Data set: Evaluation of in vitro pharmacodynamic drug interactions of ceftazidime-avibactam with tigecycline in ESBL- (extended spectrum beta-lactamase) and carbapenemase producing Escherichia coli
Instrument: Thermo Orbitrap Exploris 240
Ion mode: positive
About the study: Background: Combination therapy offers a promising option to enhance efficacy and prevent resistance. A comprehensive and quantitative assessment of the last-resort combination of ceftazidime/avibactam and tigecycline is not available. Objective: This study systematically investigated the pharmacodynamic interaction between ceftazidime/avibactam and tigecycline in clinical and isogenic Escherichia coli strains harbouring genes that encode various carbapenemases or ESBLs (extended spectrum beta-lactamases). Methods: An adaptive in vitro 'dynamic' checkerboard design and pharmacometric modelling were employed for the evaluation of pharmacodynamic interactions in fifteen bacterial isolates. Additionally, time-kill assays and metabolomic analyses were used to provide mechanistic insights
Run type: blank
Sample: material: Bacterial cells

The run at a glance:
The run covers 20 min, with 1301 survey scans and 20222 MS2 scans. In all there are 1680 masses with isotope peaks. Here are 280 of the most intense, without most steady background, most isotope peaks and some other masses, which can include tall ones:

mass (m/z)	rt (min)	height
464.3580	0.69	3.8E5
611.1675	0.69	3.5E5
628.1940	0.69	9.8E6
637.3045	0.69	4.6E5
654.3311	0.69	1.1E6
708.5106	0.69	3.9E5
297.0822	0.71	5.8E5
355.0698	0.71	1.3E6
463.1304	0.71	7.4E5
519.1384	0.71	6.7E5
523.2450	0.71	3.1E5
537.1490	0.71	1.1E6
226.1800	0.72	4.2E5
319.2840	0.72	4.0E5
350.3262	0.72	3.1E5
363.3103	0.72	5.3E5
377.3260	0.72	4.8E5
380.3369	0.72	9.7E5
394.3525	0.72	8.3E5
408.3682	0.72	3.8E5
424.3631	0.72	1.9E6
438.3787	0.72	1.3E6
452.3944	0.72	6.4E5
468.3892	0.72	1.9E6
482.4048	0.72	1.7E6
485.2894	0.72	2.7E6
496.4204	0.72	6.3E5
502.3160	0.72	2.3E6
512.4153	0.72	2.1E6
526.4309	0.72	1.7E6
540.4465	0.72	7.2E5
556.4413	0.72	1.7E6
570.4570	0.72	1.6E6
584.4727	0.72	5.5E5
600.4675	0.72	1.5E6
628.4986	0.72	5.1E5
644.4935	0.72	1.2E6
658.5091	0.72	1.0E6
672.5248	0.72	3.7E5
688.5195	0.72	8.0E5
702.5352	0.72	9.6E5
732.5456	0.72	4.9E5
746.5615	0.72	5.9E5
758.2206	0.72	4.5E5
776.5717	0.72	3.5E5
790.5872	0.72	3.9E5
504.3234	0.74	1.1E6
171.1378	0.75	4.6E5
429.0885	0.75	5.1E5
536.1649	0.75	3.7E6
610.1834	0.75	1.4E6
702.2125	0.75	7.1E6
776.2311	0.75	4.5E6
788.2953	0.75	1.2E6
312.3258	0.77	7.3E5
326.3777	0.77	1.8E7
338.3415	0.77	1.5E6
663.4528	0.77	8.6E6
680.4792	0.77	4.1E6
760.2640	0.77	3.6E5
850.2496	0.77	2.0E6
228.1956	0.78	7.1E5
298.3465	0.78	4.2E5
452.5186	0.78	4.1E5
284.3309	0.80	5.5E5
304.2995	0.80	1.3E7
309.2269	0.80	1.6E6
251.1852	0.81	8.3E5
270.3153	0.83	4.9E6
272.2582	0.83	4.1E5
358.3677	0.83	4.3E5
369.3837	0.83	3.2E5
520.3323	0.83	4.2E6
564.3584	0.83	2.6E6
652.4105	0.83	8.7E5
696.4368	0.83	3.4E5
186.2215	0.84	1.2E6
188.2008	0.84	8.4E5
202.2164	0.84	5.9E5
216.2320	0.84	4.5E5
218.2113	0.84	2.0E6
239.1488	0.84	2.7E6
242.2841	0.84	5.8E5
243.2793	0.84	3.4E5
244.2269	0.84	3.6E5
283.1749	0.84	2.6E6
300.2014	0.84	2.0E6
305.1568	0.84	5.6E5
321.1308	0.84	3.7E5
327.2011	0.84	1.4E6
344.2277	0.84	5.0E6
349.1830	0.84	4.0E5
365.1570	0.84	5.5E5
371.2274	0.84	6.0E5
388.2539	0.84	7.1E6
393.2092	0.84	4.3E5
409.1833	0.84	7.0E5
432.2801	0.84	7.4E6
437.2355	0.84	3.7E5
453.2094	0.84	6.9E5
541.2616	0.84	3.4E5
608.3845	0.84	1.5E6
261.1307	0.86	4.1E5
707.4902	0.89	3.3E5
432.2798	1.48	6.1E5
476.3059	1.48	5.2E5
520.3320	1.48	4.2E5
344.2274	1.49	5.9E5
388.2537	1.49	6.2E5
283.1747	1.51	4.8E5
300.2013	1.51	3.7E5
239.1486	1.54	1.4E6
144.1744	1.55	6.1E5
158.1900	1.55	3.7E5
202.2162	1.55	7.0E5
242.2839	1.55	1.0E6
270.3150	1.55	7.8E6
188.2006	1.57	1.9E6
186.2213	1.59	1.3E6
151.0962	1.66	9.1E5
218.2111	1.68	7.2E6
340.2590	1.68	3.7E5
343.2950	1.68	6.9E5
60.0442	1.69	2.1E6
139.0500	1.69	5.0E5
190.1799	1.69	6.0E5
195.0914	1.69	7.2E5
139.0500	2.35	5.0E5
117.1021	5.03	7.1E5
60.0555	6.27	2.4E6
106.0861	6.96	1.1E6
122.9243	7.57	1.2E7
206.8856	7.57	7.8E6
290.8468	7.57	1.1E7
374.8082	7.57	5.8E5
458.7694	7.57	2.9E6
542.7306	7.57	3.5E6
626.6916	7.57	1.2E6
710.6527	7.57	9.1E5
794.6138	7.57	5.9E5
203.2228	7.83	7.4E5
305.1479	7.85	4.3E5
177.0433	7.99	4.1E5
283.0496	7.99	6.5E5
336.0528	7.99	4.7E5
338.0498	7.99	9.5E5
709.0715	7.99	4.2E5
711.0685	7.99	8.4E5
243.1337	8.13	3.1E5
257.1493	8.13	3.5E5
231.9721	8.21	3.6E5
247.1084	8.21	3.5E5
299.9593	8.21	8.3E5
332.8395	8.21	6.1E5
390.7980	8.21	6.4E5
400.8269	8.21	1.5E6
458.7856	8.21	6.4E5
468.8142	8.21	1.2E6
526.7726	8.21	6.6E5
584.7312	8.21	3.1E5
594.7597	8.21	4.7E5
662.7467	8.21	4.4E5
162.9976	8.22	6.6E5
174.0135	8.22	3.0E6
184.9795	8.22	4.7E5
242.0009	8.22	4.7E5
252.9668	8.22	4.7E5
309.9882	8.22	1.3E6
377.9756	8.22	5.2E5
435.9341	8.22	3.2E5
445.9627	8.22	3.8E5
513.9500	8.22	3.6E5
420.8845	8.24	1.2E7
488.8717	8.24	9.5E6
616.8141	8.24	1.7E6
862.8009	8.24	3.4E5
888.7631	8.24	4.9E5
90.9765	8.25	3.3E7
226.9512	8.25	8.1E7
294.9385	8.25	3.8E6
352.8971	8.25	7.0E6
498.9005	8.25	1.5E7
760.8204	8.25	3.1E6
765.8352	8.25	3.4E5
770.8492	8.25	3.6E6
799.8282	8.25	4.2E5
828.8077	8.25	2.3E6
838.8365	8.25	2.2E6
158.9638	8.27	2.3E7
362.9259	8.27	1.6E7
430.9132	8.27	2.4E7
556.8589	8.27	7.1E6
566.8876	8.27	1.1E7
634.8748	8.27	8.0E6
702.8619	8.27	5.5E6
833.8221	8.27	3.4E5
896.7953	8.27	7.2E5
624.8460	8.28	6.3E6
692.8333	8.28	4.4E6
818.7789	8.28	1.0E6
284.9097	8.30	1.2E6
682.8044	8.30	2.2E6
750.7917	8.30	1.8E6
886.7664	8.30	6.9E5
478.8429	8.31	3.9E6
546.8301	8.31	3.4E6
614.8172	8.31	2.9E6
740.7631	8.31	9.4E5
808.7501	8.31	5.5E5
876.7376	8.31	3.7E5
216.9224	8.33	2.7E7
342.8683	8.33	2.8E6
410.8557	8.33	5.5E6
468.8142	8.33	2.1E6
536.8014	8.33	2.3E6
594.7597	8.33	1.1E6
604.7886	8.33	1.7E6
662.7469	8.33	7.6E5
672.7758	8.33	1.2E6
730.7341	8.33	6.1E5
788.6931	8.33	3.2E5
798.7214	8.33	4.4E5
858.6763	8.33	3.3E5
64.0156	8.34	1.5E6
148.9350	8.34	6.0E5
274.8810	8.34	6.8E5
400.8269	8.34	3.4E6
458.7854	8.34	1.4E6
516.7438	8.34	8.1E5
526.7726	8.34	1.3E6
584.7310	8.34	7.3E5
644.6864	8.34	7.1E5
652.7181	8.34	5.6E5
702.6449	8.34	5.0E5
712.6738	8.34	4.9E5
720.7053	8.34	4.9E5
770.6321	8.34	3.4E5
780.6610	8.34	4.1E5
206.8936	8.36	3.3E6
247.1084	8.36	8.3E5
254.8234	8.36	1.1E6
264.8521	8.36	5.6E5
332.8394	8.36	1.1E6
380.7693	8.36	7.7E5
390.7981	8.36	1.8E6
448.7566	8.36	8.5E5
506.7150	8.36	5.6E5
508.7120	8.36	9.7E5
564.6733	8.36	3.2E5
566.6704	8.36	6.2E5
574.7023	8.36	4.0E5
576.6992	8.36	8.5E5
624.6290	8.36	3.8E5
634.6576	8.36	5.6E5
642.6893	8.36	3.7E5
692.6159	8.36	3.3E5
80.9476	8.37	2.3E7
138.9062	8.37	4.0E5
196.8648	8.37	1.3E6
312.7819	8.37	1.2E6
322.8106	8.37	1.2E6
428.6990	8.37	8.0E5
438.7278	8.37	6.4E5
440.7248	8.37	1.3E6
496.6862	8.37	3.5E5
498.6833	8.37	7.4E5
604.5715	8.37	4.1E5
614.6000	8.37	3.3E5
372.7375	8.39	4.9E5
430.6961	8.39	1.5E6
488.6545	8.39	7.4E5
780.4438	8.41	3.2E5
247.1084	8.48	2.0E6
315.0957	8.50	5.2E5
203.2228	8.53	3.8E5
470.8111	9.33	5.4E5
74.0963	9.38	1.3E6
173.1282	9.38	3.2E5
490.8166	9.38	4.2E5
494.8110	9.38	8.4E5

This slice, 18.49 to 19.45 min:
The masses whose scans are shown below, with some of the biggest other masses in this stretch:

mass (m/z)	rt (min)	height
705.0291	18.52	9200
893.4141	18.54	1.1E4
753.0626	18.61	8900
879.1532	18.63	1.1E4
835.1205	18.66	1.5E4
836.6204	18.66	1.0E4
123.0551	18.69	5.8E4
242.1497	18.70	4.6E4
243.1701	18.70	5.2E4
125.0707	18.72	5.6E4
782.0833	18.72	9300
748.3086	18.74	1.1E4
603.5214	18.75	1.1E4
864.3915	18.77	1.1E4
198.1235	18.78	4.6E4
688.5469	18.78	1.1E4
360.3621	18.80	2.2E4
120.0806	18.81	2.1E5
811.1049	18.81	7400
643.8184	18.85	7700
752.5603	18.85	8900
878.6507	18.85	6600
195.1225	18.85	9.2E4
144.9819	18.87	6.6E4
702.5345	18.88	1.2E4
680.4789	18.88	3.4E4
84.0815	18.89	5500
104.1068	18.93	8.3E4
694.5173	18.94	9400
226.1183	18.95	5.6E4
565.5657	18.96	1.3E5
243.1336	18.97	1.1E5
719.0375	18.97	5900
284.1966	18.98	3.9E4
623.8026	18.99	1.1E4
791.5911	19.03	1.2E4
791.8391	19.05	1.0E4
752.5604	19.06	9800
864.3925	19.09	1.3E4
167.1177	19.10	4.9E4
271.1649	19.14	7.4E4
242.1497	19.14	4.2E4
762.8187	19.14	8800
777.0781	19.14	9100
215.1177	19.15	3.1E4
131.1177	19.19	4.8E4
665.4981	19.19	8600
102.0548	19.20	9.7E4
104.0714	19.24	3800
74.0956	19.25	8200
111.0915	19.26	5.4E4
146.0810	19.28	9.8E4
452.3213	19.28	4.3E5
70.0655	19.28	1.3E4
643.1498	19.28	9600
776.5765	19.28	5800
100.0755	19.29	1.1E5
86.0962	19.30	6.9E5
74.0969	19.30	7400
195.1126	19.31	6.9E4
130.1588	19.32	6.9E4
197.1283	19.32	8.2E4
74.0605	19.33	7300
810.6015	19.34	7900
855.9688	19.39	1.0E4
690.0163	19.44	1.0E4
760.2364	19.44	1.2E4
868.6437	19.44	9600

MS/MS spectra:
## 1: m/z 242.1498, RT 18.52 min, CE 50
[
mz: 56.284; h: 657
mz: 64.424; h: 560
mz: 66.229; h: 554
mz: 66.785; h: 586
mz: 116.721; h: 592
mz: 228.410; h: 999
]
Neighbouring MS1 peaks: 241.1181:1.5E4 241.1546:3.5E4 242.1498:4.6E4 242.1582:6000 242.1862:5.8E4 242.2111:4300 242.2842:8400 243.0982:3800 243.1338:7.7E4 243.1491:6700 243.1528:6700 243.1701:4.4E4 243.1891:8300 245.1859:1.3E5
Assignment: Ion formula probably C11H20N3O3+. This ion alone may not settle the call. Some main peaks are unassigned, so the spectrum may be mixed. The spectrum may be mixed.

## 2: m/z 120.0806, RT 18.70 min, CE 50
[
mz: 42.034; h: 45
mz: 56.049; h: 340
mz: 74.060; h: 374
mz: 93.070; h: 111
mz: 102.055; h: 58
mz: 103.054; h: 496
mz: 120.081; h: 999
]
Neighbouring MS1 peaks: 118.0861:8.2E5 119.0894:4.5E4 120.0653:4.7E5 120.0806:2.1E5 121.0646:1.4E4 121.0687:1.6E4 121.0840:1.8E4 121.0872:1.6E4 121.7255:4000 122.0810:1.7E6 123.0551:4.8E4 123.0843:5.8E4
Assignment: Ion formula C8H10N+; adduct and structure open. Possibly formed in the source.
Fragment ions:
  m/z 42.034 C2H4N+ loss of C6H6
  m/z 56.049 C3H6N+ loss of C5H4
  m/z 93.070 C7H9+ loss of HCN
  m/z 103.054 C8H7+ loss of NH3
  m/z 120.081 C8H10N+ (precursor)

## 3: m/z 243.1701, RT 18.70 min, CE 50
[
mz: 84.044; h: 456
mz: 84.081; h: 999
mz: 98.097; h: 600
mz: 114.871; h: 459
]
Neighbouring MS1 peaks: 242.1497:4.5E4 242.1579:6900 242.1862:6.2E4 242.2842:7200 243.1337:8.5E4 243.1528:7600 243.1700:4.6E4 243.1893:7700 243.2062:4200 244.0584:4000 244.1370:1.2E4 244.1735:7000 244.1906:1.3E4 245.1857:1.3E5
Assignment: Ion formula C12H23N2O3+; adduct and structure open.
Fragment ions:
  m/z 84.044 C4H6NO+
  m/z 84.081 C5H10N+
  m/z 98.097 C6H12N+

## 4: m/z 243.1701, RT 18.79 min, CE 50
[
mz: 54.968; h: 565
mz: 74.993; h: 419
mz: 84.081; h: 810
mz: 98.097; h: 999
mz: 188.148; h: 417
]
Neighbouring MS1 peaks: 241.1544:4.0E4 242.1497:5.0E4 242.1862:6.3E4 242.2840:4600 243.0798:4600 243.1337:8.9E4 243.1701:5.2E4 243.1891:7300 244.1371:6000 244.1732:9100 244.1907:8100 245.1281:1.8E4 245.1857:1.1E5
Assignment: Ion formula probably C12H23N2O3+. The spectrum may be mixed.
Fragment ions:
  m/z 84.081 C5H10N+
  m/z 98.097 C6H12N+

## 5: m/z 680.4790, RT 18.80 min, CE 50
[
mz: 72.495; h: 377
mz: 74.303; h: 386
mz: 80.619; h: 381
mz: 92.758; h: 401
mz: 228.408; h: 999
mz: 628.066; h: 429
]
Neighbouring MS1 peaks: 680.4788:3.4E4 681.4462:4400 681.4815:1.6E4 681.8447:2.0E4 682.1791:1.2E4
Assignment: Ion formula C42H67NO4P+; adduct and structure open. This ion alone may not settle the call. Some main peaks are unassigned, so the spectrum may be mixed.

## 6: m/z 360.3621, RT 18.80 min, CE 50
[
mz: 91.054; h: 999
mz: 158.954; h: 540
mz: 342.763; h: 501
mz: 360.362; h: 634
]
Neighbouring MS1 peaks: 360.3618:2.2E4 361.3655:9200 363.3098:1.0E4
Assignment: Ion formula probably C25H46N+.

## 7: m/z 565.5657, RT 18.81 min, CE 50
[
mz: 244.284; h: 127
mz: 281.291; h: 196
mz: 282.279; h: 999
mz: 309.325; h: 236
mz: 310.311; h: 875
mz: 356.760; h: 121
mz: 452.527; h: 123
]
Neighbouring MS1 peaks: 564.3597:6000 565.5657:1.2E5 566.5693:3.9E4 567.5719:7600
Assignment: Ion C36H73N2O2+, likely [M+H]+ of C36H72N2O2; structure open.
Possible structures for C36H72N2O2 [M+H]+ (probability):
  55% N-[2-(hexadecanoylamino)ethyl]octadecanamide, CCCCCCCCCCCCCCCCCC(=O)NCCNC(=O)CCCCCCCCCCCCCCC
  45% none of these
Fragment ions:
  m/z 282.279 C18H36NO+
  m/z 310.311 C20H40NO+

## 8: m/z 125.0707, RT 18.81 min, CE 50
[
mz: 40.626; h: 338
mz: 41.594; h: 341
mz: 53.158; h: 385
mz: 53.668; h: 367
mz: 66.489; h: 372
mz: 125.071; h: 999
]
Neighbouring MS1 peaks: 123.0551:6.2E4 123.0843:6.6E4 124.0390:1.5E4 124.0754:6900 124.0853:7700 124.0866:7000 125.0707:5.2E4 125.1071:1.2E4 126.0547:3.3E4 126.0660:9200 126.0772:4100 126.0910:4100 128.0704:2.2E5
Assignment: Ion formula probably C6H9N2O+. This ion alone may not settle the call. Some main peaks are unassigned, so the spectrum may be mixed.

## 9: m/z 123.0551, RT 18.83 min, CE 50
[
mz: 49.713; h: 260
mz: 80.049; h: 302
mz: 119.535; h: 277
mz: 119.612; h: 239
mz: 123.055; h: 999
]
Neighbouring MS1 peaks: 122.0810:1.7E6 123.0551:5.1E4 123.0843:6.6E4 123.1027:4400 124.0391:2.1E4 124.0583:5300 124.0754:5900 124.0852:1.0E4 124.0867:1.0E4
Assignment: Ion formula probably C6H7N2O+. A better scan would help confirm this. The spectrum may be mixed.

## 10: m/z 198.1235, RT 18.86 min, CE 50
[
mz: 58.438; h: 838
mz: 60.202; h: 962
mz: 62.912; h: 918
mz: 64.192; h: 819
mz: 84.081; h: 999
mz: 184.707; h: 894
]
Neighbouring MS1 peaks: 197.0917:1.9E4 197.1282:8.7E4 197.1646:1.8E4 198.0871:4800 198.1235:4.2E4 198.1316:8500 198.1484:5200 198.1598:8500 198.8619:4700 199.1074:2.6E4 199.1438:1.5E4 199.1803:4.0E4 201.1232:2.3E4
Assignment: Ion formula C9H16N3O2+; adduct and structure open. A better scan would help confirm this. Some main peaks are unassigned, so the spectrum may be mixed.

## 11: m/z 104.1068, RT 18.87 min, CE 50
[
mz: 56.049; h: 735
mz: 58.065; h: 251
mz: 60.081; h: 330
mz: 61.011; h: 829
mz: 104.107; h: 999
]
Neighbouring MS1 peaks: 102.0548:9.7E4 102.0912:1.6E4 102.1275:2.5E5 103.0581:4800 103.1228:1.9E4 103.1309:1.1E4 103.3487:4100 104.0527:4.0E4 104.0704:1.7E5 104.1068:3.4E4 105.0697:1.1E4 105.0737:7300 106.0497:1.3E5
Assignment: Ion formula C5H14NO+; adduct and structure open. Class: Organonitrogen compounds. The spectrum may be mixed.
Fragment ions:
  m/z 56.049 C3H6N+
  m/z 58.065 C3H8N+ loss of C2H6O
  m/z 60.081 C3H10N+ loss of C2H4O
  m/z 104.107 C5H14NO+ (precursor)

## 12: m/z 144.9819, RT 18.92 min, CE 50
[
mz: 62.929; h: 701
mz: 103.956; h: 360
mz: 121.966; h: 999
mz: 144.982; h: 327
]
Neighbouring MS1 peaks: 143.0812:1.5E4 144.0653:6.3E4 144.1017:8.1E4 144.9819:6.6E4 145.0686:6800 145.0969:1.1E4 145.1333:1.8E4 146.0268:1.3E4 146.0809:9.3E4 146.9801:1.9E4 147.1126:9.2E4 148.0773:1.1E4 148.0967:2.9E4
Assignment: Reads as inorganic or metal-containing ion. A better scan would help confirm this.

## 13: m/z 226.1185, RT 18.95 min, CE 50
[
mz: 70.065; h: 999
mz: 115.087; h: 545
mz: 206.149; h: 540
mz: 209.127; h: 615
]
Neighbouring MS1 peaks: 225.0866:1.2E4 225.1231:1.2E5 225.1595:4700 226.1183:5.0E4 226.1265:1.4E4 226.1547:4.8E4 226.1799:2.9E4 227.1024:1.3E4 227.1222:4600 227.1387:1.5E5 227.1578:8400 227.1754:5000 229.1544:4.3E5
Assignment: Ion formula C10H16N3O3+; adduct and structure open. This ion alone may not settle the call.
Fragment ions:
  m/z 70.065 C4H8N+
  m/z 115.087 C5H11N2O+

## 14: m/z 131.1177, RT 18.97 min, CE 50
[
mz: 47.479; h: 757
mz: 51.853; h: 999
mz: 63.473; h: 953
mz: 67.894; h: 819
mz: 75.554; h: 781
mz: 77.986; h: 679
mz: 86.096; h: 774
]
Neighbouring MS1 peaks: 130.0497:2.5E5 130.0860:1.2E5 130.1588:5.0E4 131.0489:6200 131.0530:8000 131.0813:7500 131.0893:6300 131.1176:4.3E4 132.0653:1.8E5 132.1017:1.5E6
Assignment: Ion C6H15N2O+, likely [M+H]+ of C6H14N2O; structure open. Some main peaks are unassigned, so the spectrum may be mixed.

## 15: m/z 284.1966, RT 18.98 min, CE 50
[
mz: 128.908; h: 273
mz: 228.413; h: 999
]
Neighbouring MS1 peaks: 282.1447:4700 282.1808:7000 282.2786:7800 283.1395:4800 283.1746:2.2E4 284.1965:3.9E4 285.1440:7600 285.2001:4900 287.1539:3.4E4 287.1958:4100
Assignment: Ion formula probably C14H26N3O3+. This ion alone may not settle the call. Some main peaks are unassigned, so the spectrum may be mixed.

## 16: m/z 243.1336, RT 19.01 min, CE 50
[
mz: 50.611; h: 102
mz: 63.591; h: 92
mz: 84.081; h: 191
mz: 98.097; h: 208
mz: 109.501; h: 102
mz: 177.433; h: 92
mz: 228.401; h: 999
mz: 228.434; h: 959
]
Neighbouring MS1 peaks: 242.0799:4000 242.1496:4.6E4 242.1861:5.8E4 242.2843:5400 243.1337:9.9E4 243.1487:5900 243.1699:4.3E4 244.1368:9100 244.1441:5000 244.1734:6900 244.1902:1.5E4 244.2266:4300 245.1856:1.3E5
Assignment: Ion formula C11H19N2O4+; adduct and structure open. Some main peaks are unassigned, so the spectrum may be mixed.

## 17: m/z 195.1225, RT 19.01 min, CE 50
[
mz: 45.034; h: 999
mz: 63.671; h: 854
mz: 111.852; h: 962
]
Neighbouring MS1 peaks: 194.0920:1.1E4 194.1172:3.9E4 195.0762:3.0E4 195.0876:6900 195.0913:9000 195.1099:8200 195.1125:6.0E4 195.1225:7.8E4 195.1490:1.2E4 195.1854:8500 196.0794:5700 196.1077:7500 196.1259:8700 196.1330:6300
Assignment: Ion formula probably C8H19O5+. A better scan would help confirm this. Some main peaks are unassigned, so the spectrum may be mixed. The spectrum may be mixed.

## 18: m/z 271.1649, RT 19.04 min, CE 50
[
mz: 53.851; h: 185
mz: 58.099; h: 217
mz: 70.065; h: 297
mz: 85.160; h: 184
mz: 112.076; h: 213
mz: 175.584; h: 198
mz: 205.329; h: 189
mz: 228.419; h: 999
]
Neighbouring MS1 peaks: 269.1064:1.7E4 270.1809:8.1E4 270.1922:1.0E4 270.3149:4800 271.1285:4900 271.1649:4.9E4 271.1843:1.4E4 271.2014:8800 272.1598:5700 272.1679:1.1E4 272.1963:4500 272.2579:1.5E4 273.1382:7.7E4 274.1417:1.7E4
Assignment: Ion formula probably C13H23N2O4+. Some main peaks are unassigned, so the spectrum may be mixed.

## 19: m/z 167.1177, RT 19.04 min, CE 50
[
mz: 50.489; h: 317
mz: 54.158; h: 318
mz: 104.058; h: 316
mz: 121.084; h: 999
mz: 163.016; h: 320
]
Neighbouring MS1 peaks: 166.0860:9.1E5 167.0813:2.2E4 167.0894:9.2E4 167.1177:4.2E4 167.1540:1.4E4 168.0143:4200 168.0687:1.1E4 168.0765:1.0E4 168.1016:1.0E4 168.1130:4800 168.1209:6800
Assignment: Ion formula C9H15N2O+; adduct and structure open. Possibly formed in the source. Some main peaks are unassigned, so the spectrum may be mixed. The spectrum may be mixed.

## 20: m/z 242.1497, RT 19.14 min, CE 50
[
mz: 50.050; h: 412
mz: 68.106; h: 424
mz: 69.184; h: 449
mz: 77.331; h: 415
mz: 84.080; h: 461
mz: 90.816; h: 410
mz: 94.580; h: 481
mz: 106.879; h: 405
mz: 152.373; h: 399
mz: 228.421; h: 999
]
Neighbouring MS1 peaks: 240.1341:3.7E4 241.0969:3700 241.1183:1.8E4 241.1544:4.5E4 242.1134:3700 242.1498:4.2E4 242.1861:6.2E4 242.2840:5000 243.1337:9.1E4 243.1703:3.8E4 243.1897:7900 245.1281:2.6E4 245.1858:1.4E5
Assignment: Ion formula C11H20N3O3+; adduct and structure open. This ion alone may not settle the call. Some main peaks are unassigned, so the spectrum may be mixed. The spectrum may be mixed.

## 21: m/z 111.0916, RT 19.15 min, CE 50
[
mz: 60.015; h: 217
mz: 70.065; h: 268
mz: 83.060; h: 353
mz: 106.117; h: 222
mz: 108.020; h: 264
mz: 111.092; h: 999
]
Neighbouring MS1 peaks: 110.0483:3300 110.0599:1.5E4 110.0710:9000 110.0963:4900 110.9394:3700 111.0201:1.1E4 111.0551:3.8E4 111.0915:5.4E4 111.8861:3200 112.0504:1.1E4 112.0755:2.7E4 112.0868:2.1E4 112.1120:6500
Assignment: Ion formula C6H11N2+; adduct and structure open. The spectrum may be mixed.

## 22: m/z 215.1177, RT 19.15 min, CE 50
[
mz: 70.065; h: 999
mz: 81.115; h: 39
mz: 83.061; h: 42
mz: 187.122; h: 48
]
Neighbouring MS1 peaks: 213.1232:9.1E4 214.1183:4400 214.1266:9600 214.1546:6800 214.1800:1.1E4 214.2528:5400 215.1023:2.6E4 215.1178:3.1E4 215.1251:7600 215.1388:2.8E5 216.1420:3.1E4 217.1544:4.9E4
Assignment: Ion C13H15N2O+, likely [M+H]+ of C13H14N2O; structure open. The spectrum may be mixed.
Fragment ions:
  m/z 70.065 C4H8N+
  m/z 83.061 C4H7N2+
  m/z 187.122 C12H15N2+ loss of CO

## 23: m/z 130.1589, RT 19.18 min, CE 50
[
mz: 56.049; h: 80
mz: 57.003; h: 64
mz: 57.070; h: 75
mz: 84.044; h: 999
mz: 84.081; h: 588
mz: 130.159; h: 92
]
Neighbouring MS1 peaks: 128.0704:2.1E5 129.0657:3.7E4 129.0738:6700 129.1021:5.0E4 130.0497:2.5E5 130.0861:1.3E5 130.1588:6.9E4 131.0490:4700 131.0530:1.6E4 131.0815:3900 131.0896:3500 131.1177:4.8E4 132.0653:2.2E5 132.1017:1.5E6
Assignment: Ion formula probably C8H20N+. Some main peaks are unassigned, so the spectrum may be mixed. The spectrum may be mixed.

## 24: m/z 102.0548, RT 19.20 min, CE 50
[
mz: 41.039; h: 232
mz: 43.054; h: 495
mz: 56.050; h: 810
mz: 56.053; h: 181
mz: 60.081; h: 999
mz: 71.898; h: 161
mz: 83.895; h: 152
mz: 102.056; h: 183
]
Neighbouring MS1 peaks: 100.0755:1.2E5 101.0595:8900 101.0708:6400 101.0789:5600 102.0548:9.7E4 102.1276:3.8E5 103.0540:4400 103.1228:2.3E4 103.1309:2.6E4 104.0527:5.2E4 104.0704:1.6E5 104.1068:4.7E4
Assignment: Ion formula C4H8NO2+; adduct and structure open. Possibly formed in the source. The spectrum may be mixed.
Fragment ions:
  m/z 41.039 C3H5+ loss of CH3NO2
  m/z 43.054 C3H7+ loss of CHNO2
  m/z 56.050 C3H6N+ loss of CH2O2
  m/z 102.056 C4H8NO2+ (precursor)

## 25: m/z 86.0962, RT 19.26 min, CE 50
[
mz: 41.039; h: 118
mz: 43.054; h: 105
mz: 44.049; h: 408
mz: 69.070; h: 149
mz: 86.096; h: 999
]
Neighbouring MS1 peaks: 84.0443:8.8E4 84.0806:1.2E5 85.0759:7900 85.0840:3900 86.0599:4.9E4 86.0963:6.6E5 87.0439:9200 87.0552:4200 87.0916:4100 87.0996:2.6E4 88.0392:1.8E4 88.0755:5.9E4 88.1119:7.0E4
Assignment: Ion C5H12N+, likely [M+H]+ of C5H11N; structure open.
Possible structures for C5H11N [M+H]+ (probability):
  14% pentan-2-imine, CCCC(C)=N
  3% 2-methylbutan-1-imine, CCC(C)C=N
  83% none of these
Fragment ions:
  m/z 41.039 C3H5+ loss of C2H7N
  m/z 43.054 C3H7+ loss of C2H5N
  m/z 44.049 C2H6N+ loss of C3H6
  m/z 69.070 C5H9+ loss of NH3
  m/z 86.096 C5H12N+ (precursor)

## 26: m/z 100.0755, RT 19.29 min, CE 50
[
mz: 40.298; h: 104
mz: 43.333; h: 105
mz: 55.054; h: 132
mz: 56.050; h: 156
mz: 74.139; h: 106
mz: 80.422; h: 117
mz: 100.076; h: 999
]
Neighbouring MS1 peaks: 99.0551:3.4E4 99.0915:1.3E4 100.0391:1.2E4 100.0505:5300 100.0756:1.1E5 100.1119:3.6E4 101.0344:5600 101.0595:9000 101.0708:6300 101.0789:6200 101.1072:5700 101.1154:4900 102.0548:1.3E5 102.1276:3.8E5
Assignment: Ion formula C5H10NO+; adduct and structure open.

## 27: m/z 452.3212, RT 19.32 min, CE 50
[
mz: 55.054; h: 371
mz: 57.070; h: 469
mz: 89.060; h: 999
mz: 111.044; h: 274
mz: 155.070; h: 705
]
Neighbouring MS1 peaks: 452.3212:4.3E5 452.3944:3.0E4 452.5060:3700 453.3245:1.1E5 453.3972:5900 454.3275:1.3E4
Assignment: [M+NH4]+ of C22H42O8: Bis[2-(2-butoxyethoxy)ethyl] hexandioate, CCCCOCCOCCOC(=O)CCCCC(=O)OCCOCCOCCCC, or an isomer much like it.
Possible structures for C22H42O8 [M+NH4]+ (probability):
  46% Bis[2-(2-butoxyethoxy)ethyl] hexandioate, CCCCOCCOCCOC(=O)CCCCC(=O)OCCOCCOCCCC
  54% none of these
Fragment ions:
  m/z 55.054 C4H7+
  m/z 57.070 C4H9+
  m/z 89.060 C4H9O2+
  m/z 111.044 C6H7O2+
  m/z 155.070 C8H11O3+

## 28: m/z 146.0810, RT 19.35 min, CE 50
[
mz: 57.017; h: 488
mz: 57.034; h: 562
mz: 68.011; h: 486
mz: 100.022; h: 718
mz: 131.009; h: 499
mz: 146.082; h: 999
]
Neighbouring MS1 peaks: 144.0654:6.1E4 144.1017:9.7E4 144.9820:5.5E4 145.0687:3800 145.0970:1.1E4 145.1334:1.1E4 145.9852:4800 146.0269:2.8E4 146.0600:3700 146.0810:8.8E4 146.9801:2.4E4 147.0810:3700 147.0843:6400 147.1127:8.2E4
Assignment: Ion formula C6H12NO3+; adduct and structure open. A better scan would help confirm this. Some main peaks are unassigned, so the spectrum may be mixed.

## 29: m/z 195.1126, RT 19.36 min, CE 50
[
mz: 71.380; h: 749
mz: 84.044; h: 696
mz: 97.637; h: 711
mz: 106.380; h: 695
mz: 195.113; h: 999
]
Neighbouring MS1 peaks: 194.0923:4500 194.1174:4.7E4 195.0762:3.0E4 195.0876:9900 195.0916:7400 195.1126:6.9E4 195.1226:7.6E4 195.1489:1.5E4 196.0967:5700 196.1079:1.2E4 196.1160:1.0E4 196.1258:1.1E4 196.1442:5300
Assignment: Ion formula C10H15N2O2+; adduct and structure open. A better scan would help confirm this. Some main peaks are unassigned, so the spectrum may be mixed. The spectrum may be mixed.

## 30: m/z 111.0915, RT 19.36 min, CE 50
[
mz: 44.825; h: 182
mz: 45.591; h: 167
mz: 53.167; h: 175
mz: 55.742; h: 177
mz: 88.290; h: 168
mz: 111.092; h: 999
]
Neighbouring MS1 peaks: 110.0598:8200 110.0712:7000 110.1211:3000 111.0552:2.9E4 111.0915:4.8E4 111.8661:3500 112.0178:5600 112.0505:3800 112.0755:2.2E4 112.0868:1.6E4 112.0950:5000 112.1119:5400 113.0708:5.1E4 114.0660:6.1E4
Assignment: Ion formula C6H11N2+; adduct and structure open. A better scan would help confirm this.

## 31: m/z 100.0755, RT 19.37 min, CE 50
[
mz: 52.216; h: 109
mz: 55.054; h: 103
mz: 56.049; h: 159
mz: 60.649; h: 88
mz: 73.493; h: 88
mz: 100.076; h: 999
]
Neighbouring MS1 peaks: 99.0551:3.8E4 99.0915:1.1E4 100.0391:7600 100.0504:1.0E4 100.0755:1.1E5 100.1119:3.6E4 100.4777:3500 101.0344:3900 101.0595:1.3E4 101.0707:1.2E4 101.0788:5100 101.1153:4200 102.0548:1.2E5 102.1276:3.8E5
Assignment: Ion formula C5H10NO+; adduct and structure open.

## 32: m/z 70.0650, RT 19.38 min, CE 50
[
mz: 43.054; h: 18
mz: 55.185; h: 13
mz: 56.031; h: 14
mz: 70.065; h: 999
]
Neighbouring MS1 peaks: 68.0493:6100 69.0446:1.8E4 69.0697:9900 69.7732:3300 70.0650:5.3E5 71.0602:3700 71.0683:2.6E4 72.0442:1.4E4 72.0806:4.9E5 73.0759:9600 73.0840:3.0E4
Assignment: Ion formula C4H8N+; adduct and structure open. A better scan would help confirm this.

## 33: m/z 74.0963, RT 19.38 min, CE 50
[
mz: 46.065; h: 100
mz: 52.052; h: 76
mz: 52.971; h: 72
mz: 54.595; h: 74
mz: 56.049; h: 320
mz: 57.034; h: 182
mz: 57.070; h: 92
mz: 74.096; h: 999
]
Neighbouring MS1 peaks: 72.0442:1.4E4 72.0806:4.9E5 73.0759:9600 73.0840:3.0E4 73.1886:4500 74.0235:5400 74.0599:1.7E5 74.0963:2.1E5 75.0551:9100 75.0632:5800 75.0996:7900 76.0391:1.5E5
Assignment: Ion C4H12N+, likely [M+H]+ of C4H11N; structure open.

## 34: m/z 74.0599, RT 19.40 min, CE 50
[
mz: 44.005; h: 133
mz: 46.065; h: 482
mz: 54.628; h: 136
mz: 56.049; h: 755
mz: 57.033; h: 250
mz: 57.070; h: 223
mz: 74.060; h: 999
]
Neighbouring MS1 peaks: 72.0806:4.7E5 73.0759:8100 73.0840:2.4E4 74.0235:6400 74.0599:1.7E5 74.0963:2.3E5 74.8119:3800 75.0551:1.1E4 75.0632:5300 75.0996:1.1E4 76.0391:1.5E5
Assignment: Ion C3H8NO+, likely [M+H]+ of C3H7NO; structure open. The spectrum may be mixed.
Possible structures for C3H7NO [M+H]+ (probability):
  25% Propanamide, CCC(N)=O
  7% Acetone oxime, CC(C)=NO
  6% N-Methylacetamide, CNC(C)=O
  62% none of these
Fragment ions:
  m/z 46.065 C2H8N+ loss of CO
  m/z 56.049 C3H6N+ loss of H2O
  m/z 57.033 C3H5O+ loss of NH3
  m/z 74.060 C3H8NO+ (precursor)

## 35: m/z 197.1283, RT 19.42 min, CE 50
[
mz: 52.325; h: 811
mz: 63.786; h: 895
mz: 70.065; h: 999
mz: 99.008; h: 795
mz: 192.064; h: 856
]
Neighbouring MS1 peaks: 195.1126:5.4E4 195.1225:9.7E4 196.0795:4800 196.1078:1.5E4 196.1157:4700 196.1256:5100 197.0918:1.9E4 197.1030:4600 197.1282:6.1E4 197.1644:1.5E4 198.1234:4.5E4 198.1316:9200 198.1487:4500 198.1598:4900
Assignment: Ion formula probably C10H17N2O2+. Some main peaks are unassigned, so the spectrum may be mixed.

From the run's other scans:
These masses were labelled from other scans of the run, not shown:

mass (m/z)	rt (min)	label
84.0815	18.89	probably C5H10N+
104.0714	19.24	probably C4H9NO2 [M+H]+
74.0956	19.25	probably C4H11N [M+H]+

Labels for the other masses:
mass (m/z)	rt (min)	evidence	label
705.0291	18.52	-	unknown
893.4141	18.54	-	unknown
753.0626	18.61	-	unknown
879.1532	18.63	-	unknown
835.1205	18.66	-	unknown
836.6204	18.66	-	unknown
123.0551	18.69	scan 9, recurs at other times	tentatively C6H7N2O+ (the spectrum may be mixed) (perhaps background, or a peak's tail)
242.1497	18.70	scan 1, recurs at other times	tentatively C11H20N3O3+ (the spectrum may be mixed) (perhaps background, or a peak's tail)
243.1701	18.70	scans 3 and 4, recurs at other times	C12H23N2O3+ (perhaps background, or a peak's tail)
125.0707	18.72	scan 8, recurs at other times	tentatively C6H9N2O+ (the spectrum may be mixed) (perhaps background, or a peak's tail)
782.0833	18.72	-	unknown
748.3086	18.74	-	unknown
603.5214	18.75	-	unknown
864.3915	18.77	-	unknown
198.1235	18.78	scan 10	probably C9H16N3O2+ (the spectrum may be mixed)
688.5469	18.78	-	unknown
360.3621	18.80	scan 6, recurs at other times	tentatively C25H46N+ (perhaps background, or a peak's tail)
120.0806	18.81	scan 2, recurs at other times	C8H10N+ (perhaps background, or a peak's tail)
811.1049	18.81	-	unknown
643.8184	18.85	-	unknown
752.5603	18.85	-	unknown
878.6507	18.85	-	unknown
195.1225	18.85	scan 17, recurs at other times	tentatively C8H19O5+ (the spectrum may be mixed) (perhaps background, or a peak's tail)
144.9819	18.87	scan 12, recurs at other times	probably an inorganic or metal-containing ion (perhaps background, or a peak's tail)
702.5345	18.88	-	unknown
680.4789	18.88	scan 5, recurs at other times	probably C42H67NO4P+ (the spectrum may be mixed) (perhaps background, or a peak's tail)
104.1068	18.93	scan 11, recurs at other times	C5H14NO+ (the spectrum may be mixed) (perhaps background, or a peak's tail)
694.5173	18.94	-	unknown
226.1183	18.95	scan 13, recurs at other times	probably C10H16N3O3+ (perhaps background, or a peak's tail)
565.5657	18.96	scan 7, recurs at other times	probably C36H72N2O2 [M+H]+ (perhaps background, or a peak's tail)
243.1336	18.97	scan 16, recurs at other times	probably C11H19N2O4+ (the spectrum may be mixed) (perhaps background, or a peak's tail)
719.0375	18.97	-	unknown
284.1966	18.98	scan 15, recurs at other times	tentatively C14H26N3O3+ (the spectrum may be mixed) (perhaps background, or a peak's tail)
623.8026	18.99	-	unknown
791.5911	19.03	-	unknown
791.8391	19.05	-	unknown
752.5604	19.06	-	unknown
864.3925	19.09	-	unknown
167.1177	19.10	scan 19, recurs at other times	probably C9H15N2O+ (the spectrum may be mixed) (perhaps background, or a peak's tail)
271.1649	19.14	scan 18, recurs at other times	tentatively C13H23N2O4+ (the spectrum may be mixed) (perhaps background, or a peak's tail)
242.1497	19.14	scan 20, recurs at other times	probably C11H20N3O3+ (the spectrum may be mixed) (perhaps background, or a peak's tail)
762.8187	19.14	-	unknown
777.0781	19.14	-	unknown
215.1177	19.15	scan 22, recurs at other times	probably C13H14N2O [M+H]+ (the spectrum may be mixed) (perhaps background, or a peak's tail)
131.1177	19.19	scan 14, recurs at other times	probably C6H14N2O [M+H]+ (the spectrum may be mixed) (perhaps background, or a peak's tail)
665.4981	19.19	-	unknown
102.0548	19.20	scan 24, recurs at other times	C4H8NO2+ (the spectrum may be mixed) (perhaps background, or a peak's tail)
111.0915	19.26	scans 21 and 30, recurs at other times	probably C6H11N2+ (the spectrum may be mixed) (perhaps background, or a peak's tail)
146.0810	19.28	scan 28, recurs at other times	probably C6H12NO3+ (the spectrum may be mixed) (perhaps background, or a peak's tail)
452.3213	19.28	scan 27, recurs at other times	Bis[2-(2-butoxyethoxy)ethyl] hexandioate or an isomer, C22H42O8 [M+NH4]+, usually a lab contaminant (perhaps background, or a peak's tail)
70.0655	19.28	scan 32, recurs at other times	probably C4H8N+ (perhaps background, or a peak's tail)
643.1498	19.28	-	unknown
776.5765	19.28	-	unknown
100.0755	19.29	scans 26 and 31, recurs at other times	probably C5H10NO+ (perhaps background, or a peak's tail)
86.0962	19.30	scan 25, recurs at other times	probably C5H11N [M+H]+ (perhaps background, or a peak's tail)
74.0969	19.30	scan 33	probably C4H11N [M+H]+
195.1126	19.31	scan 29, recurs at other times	probably C10H15N2O2+ (the spectrum may be mixed) (perhaps background, or a peak's tail)
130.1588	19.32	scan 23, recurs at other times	tentatively C8H20N+ (the spectrum may be mixed) (perhaps background, or a peak's tail)
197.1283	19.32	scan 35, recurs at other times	tentatively C10H17N2O2+ (the spectrum may be mixed) (perhaps background, or a peak's tail)
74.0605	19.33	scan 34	probably C3H7NO [M+H]+ (the spectrum may be mixed)
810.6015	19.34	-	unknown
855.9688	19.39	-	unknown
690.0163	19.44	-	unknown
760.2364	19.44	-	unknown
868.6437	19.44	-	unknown